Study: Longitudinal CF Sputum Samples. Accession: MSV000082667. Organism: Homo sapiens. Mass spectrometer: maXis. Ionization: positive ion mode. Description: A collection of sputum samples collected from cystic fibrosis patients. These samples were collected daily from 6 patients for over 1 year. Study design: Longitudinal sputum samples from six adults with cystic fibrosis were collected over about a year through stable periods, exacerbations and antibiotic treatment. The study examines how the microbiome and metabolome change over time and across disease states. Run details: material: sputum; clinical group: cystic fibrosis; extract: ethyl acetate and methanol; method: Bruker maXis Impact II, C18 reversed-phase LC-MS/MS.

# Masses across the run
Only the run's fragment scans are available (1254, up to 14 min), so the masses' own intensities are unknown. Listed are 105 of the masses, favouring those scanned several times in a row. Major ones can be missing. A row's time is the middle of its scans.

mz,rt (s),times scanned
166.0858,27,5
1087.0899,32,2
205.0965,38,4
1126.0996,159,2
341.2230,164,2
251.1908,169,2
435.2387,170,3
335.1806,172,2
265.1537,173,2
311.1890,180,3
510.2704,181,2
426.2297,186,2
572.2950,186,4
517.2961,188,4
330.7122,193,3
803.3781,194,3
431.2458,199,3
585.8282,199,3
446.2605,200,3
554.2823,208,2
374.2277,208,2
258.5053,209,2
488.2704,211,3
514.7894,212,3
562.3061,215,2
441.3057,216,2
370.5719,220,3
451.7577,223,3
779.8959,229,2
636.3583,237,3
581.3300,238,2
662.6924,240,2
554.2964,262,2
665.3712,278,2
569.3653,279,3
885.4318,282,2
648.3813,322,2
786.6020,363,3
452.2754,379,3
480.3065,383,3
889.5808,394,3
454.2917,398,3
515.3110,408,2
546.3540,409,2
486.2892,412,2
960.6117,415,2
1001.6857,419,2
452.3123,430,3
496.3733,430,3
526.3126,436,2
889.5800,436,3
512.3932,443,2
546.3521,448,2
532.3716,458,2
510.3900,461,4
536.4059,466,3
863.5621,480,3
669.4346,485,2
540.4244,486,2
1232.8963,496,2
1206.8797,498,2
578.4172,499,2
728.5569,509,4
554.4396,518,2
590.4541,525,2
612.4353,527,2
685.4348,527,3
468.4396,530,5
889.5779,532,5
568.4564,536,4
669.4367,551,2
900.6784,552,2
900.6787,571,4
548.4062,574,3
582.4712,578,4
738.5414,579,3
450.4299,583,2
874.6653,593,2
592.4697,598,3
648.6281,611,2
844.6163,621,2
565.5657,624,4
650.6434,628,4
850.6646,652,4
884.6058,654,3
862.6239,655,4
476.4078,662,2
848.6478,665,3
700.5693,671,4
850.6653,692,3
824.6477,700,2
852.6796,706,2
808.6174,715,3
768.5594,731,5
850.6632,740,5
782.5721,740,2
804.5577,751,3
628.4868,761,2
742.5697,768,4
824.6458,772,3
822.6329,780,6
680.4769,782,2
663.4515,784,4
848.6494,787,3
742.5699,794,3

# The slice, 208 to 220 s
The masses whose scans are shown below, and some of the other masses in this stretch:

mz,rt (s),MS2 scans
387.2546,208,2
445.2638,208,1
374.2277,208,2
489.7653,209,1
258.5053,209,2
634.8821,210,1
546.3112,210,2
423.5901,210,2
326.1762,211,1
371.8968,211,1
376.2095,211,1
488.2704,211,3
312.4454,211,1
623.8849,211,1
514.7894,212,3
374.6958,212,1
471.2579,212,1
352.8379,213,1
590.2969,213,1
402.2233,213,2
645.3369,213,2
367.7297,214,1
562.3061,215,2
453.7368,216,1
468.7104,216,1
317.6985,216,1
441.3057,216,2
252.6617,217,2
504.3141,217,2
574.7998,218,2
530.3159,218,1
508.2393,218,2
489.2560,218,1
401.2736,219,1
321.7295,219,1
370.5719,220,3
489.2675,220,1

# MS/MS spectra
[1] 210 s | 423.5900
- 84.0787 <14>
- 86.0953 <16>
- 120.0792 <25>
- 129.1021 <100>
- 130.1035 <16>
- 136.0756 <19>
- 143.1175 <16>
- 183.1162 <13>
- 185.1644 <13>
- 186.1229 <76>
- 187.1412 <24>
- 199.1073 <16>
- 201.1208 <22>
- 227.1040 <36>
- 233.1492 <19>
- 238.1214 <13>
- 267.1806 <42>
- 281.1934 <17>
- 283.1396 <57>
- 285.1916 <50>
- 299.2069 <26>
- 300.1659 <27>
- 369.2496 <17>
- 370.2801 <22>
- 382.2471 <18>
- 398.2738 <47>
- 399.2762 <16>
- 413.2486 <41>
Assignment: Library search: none. No confident formula. Fragments with one fitting formula: 143.1175 C7H15N2O+, 136.0756 C8H10NO+, 129.1021 C6H13N2O+. Commonly read as 136.0756 (tyrosine immonium), though other structures fit.

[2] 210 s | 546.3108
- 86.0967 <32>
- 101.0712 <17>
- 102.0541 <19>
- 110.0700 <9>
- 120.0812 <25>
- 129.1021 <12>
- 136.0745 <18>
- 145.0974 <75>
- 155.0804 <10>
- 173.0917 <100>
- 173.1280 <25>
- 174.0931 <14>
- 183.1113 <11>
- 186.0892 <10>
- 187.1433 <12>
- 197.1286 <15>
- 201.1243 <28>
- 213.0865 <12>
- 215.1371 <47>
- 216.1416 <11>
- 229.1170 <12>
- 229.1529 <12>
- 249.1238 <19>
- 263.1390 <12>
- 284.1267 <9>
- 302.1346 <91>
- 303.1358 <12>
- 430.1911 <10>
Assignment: Best ion formula, uncertain: C24H44N5O9+.
Peak assignments: 430.1911: C17H28N5O8+; 302.1346: C12H20N3O6+; 284.1267: C17H18NO3+; 263.1390: C14H19N2O3+; 249.1238: C13H17N2O3+; 229.1170: C10H17N2O4+; 213.0865: C9H13N2O4+; 197.1286: C10H17N2O2+; 187.1433: C9H19N2O2+; 183.1113: C7H13N5O+•; 173.1280: C8H17N2O2+; 173.0917: C7H13N2O3+; 155.0804: C7H11N2O2+; 145.0974: C6H13N2O2+; 136.0745: C8H10NO+; 129.1021: C6H13N2O+; 120.0812: C8H10N+; 102.0541: C4H8NO2+; 101.0712: C4H9N2O+; 86.0967: C5H12N+

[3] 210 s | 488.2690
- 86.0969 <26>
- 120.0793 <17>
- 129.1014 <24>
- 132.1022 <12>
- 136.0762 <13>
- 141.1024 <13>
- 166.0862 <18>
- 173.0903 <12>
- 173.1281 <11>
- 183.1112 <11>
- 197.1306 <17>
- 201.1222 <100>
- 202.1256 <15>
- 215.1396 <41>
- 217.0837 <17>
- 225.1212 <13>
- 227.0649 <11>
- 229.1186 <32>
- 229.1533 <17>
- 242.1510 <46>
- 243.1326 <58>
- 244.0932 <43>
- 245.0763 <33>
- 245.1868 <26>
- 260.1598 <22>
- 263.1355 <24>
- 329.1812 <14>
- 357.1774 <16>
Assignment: Ion C21H38N5O8+, likely [M+H]+ of C21H37N5O8; structure open.
Peak assignments: 329.1812: C14H25N4O5+; 260.1598: C11H22N3O4+; 245.0763: C9H13N2O6+; 243.1326: C11H19N2O4+; 229.1533: C11H21N2O3+; 229.1186: C10H17N2O4+; 227.0649: C9H11N2O5+; 217.0837: C11H11N3O2+•; 201.1222: C9H17N2O3+; 183.1112: C7H13N5O+•; 173.1281: C8H17N2O2+; 166.0862: C9H12NO2+; 141.1024: C7H13N2O+; 136.0762: C8H10NO+; 132.1022: C6H14NO2+; 129.1014: C6H13N2O+; 86.0969: C5H12N+

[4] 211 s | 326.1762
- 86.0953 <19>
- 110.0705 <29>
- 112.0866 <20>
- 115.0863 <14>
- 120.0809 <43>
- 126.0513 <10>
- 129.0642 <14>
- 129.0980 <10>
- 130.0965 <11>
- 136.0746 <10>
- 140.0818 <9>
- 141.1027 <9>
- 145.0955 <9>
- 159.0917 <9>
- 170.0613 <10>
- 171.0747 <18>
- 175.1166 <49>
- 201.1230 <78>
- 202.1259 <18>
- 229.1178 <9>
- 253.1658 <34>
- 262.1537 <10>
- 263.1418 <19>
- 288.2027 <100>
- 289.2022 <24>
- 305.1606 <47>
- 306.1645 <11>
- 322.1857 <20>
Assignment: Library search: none. No confident formula. Fragments with one fitting formula: 159.0917 C10H11N2+, 141.1027 C7H13N2O+, 120.0809 C8H10N+, 115.0863 C5H11N2O+, 112.0866 C5H10N3+, 110.0705 C5H8N3+. Commonly read as 120.0809 (phenylalanine immonium), 110.0705 (histidine immonium), though other structures fit.

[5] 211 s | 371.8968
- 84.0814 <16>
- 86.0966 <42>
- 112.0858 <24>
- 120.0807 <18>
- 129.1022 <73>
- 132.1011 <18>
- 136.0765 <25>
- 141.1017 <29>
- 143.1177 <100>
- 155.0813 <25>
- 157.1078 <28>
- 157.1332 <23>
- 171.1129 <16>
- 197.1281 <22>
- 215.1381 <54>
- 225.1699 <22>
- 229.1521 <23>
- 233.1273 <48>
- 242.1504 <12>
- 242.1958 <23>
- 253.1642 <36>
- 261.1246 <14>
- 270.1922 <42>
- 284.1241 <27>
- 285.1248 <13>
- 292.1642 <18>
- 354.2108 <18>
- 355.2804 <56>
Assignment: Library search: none. No confident formula. Fragments with one fitting formula: 157.1332 C8H17N2O+, 157.1078 C6H13N4O+, 155.0813 C7H11N2O2+, 143.1177 C7H15N2O+, 141.1017 C7H13N2O+, 129.1022 C6H13N2O+, 120.0807 C8H10N+, 86.0966 C5H12N+. Commonly read as 120.0807 (phenylalanine immonium), 86.0966 (leucine or isoleucine immonium), though other structures fit.

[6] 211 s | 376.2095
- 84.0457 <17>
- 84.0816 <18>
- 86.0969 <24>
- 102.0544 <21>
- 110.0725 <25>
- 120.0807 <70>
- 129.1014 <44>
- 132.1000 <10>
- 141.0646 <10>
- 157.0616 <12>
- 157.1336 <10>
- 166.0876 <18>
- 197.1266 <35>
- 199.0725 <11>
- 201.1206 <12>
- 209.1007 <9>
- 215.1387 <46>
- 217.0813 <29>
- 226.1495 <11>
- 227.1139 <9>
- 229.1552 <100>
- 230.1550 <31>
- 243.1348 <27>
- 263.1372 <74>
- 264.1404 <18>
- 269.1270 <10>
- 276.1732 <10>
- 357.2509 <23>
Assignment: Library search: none. No confident formula. Fragments with one fitting formula: 157.1336 C8H17N2O+, 120.0807 C8H10N+, 102.0544 C4H8NO2+, 86.0969 C5H12N+. Commonly read as 120.0807 (phenylalanine immonium), 86.0969 (leucine or isoleucine immonium), though other structures fit.

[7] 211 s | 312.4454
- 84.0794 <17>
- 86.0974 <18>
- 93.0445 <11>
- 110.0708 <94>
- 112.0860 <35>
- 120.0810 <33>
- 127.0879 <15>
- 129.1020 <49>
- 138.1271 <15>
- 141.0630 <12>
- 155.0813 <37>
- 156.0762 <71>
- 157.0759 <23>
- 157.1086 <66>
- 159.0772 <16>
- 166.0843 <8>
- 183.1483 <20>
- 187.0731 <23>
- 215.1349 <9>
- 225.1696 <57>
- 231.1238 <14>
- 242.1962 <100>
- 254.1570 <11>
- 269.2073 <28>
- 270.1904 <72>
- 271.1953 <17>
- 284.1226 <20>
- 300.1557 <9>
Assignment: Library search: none. No confident formula. Fragments with one fitting formula: 112.0860 C5H10N3+, 110.0708 C5H8N3+, 93.0445 C5H5N2+. Commonly read as 110.0708 (histidine immonium), though other structures fit.

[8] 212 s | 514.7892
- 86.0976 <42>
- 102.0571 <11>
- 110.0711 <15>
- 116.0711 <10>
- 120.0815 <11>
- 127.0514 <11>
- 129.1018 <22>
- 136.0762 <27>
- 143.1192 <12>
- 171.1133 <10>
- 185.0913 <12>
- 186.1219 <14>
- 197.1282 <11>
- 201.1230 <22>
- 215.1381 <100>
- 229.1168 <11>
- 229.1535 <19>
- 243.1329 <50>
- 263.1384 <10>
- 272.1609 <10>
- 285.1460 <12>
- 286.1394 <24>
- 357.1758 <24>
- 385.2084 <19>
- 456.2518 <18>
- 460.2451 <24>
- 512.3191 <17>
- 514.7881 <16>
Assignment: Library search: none. No confident formula. Fragments with one fitting formula: 129.1018 C6H13N2O+, 110.0711 C5H8N3+. Commonly read as 110.0711 (histidine immonium), though other structures fit.

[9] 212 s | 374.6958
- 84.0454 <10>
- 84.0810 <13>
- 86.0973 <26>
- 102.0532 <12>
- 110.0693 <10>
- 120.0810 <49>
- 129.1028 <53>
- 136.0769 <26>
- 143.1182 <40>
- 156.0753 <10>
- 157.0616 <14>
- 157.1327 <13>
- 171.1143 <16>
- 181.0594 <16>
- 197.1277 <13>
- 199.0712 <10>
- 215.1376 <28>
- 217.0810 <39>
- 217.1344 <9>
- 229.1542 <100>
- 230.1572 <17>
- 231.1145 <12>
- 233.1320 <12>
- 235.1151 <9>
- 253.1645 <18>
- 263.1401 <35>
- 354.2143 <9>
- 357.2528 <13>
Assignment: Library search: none. No confident formula. Fragments with one fitting formula: 143.1182 C7H15N2O+, 120.0810 C8H10N+, 84.0810 C5H10N+. Commonly read as 120.0810 (phenylalanine immonium), though other structures fit.

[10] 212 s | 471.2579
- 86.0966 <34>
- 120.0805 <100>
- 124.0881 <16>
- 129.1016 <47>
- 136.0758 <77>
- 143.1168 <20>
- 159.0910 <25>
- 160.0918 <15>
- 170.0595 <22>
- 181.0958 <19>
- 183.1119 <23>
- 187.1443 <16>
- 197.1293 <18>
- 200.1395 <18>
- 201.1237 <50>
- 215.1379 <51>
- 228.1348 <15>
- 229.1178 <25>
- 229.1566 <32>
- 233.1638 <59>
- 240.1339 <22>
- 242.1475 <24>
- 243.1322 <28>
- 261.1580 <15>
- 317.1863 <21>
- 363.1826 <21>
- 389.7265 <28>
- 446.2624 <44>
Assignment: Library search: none. No confident formula. Fragments with one fitting formula: 159.0910 C10H11N2+, 136.0758 C8H10NO+, 120.0805 C8H10N+, 86.0966 C5H12N+. Commonly read as 159.0910 (tryptophan immonium), 136.0758 (tyrosine immonium), 120.0805 (phenylalanine immonium), though other structures fit.

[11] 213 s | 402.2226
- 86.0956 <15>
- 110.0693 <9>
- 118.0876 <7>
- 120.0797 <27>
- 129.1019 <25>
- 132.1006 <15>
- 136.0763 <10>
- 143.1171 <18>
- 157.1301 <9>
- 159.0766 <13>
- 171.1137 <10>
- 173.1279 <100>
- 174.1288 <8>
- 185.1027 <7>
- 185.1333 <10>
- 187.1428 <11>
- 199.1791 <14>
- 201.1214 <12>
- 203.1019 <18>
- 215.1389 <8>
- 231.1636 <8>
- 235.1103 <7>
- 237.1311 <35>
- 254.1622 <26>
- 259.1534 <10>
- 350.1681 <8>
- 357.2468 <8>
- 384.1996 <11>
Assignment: Best ion formula, uncertain: C18H32N3O7+. A better scan would help confirm this.
Peak assignments: 259.1534: C13H23O5+; 254.1622: C13H22N2O3+•; 215.1389: C10H19N2O3+; 203.1019: C8H15N2O4+; 199.1791: C11H23N2O+; 187.1428: C9H19N2O2+; 173.1279: C8H17N2O2+; 159.0766: C6H11N2O3+; 143.1171: C7H15N2O+; 136.0763: C8H10NO+; 129.1019: C6H13N2O+; 120.0797: C8H10N+; 86.0956: C5H12N+

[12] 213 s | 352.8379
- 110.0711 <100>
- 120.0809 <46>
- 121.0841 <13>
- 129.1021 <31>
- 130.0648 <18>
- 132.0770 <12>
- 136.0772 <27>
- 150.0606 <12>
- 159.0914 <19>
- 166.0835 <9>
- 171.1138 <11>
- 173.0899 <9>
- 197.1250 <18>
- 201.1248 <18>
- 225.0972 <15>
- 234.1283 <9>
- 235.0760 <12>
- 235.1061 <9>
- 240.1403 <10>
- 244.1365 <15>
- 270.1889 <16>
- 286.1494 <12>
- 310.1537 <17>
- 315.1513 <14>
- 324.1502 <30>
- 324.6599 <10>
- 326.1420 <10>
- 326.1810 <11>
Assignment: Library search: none. No confident formula. Fragments with one fitting formula: 130.0648 C9H8N+, 129.1021 C6H13N2O+, 120.0809 C8H10N+, 110.0711 C5H8N3+. Commonly read as 130.0648 (indole methylene), 120.0809 (phenylalanine immonium), 110.0711 (histidine immonium), though other structures fit.

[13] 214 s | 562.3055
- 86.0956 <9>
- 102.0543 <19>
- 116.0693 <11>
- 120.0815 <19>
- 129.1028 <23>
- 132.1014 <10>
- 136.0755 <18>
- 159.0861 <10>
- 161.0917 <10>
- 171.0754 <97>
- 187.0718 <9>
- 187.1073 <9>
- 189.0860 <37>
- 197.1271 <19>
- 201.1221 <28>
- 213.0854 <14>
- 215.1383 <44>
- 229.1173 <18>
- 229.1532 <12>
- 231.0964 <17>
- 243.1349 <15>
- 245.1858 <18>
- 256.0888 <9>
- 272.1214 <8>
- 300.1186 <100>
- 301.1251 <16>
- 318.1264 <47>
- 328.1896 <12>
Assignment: Ion C24H44N5O10+, likely [M+H]+ of C24H43N5O10; structure open.
Peak assignments: 301.1251: C12H19N3O6+•; 300.1186: C12H18N3O6+; 256.0888: C5H14N5O7+; 245.1858: C12H25N2O3+; 231.0964: C9H15N2O5+; 229.1173: C10H17N2O4+; 215.1383: C10H19N2O3+; 213.0854: C7H11N5O3+•; 201.1221: C9H17N2O3+; 189.0860: C7H13N2O4+; 187.1073: C8H15N2O3+; 187.0718: C7H11N2O4+; 171.0754: C7H11N2O3+; 161.0917: C6H13N2O3+; 136.0755: C8H10NO+; 132.1014: C6H14NO2+; 129.1028: C6H13N2O+; 120.0815: C8H10N+; 102.0543: C4H8NO2+; 86.0956: C5H12N+

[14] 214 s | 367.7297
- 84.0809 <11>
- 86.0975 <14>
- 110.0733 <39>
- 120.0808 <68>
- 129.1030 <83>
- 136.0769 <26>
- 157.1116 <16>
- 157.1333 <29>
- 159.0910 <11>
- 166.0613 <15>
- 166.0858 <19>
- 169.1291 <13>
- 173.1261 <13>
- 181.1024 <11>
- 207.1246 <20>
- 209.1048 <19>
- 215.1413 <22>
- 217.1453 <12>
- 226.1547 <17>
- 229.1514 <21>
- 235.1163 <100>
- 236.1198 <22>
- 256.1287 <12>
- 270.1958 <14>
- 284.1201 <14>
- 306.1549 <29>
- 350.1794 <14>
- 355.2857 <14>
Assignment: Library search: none. No confident formula. Fragments with one fitting formula: 159.0910 C10H11N2+, 157.1333 C8H17N2O+, 120.0808 C8H10N+, 84.0809 C5H10N+. Commonly read as 120.0808 (phenylalanine immonium), though other structures fit.

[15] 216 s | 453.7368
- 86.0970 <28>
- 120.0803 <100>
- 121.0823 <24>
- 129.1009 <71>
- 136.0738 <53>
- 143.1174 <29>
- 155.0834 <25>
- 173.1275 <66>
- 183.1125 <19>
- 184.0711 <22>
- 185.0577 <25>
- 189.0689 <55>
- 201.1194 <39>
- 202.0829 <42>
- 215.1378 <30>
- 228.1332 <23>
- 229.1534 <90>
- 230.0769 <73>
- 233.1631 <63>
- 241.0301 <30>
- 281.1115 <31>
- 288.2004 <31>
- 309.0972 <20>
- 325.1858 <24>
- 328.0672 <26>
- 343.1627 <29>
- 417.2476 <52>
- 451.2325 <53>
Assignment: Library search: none. No confident formula. Fragments with one fitting formula: 143.1174 C7H15N2O+, 120.0803 C8H10N+. Commonly read as 120.0803 (phenylalanine immonium), though other structures fit.

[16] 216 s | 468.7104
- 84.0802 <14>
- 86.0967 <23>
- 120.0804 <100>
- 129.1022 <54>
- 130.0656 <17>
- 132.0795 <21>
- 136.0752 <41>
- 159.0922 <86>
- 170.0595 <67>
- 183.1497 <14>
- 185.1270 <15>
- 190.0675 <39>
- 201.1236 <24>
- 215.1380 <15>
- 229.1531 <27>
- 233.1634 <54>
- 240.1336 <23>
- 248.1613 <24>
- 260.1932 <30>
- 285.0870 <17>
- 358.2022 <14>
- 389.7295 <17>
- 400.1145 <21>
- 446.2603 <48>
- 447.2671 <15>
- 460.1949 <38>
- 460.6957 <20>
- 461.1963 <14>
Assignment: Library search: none. No confident formula. Fragments with one fitting formula: 136.0752 C8H10NO+, 129.1022 C6H13N2O+, 120.0804 C8H10N+, 86.0967 C5H12N+, 84.0802 C5H10N+. Commonly read as 136.0752 (tyrosine immonium), 120.0804 (phenylalanine immonium), 86.0967 (leucine or isoleucine immonium), though other structures fit.

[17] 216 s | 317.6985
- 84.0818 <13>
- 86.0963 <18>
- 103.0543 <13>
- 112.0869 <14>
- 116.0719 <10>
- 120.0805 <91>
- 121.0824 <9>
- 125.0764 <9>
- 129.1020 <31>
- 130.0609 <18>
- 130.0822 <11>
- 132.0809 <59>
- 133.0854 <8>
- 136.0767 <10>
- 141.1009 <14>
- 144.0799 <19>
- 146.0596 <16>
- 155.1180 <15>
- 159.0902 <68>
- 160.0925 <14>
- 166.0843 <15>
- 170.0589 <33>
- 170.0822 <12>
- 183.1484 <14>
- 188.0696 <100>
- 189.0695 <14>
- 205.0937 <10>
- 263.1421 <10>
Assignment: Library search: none. No confident formula. Fragments with one fitting formula: 112.0869 C5H10N3+, 103.0543 C8H7+, 86.0963 C5H12N+. Commonly read as 86.0963 (leucine or isoleucine immonium), though other structures fit.

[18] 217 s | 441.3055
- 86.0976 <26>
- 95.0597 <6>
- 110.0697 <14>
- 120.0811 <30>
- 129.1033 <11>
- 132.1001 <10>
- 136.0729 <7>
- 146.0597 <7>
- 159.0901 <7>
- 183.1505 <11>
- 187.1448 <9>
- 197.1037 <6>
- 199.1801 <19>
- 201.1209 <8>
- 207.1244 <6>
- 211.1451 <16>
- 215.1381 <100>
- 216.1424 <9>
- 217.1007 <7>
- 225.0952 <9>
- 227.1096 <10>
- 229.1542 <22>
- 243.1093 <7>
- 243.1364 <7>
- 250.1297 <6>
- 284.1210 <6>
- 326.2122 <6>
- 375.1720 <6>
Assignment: Ion C22H41N4O5+, likely [M+H]+ of C22H40N4O5; structure open. A better scan would help confirm this.
Peak assignments: 326.2122: C21H28NO2+; 229.1542: C11H21N2O3+; 217.1007: C17H13+; 215.1381: C10H19N2O3+; 207.1244: C10H15N4O+; 199.1801: C11H23N2O+; 197.1037: C8H13N4O2+; 146.0597: C9H8NO+; 120.0811: C8H10N+; 95.0597: C5H7N2+

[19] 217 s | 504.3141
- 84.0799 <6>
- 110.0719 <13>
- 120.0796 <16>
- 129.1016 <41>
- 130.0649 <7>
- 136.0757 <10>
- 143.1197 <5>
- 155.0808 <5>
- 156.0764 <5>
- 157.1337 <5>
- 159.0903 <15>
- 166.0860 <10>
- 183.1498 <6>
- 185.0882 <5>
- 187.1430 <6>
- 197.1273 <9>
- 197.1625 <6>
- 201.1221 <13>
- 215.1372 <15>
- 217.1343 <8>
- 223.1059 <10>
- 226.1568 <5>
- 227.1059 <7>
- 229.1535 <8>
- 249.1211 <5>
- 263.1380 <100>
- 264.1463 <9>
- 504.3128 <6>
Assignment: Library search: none. No confident formula. Fragments with one fitting formula: 157.1337 C8H17N2O+, 156.0764 C6H10N3O2+, 136.0757 C8H10NO+, 130.0649 C9H8N+, 84.0799 C5H10N+.

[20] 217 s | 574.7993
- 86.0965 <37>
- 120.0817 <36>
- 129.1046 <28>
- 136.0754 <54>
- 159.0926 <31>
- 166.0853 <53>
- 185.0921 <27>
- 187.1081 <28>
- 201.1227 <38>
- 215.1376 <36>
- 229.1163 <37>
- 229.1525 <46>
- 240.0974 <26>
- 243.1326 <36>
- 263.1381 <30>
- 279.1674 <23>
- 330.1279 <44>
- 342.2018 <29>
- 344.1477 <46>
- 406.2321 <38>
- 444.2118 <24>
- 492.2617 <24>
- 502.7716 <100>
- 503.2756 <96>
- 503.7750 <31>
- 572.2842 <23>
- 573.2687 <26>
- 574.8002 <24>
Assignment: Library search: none. No confident formula. Fragments with one fitting formula: 136.0754 C8H10NO+, 86.0965 C5H12N+. Commonly read as 136.0754 (tyrosine immonium), 86.0965 (leucine or isoleucine immonium), though other structures fit.

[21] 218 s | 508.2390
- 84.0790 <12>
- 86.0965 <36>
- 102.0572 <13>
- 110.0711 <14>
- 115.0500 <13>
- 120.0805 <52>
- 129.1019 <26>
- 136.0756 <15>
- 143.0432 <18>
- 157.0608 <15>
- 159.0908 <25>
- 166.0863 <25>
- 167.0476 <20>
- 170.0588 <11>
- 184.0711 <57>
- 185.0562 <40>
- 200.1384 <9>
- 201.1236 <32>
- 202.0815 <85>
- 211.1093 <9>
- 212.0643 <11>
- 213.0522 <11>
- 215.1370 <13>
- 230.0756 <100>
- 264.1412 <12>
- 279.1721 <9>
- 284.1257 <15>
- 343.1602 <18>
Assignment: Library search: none. No confident formula. Fragments with one fitting formula: 166.0863 C9H12NO2+, 159.0908 C10H11N2+, 157.0608 C6H9N2O3+, 136.0756 C8H10NO+, 129.1019 C6H13N2O+, 120.0805 C8H10N+, 115.0500 C4H7N2O2+, 110.0711 C5H8N3+, 86.0965 C5H12N+. Commonly read as 159.0908 (tryptophan immonium), 136.0756 (tyrosine immonium), 120.0805 (phenylalanine immonium), though other structures fit.

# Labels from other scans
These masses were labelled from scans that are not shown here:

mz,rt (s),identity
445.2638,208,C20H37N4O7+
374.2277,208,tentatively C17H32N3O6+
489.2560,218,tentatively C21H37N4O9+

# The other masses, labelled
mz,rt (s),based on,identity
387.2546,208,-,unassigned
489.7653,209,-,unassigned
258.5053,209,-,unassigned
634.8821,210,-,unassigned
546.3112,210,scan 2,tentatively C24H44N5O9+
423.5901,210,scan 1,unassigned
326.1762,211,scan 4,unassigned
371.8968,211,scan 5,unassigned
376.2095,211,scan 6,unassigned
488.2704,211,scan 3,probably C21H37N5O8 [M+H]+
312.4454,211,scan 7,unassigned
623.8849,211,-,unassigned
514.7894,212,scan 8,unassigned
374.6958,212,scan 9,unassigned
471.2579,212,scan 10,unassigned
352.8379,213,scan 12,unassigned
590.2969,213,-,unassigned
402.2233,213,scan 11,tentatively C18H32N3O7+
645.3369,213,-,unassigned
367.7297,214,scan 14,unassigned
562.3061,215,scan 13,probably C24H43N5O10 [M+H]+
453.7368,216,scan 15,unassigned
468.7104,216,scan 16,unassigned
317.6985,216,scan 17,unassigned
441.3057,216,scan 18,probably C22H40N4O5 [M+H]+
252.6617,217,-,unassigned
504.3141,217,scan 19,unassigned
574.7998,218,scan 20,unassigned
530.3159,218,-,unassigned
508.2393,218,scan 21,unassigned
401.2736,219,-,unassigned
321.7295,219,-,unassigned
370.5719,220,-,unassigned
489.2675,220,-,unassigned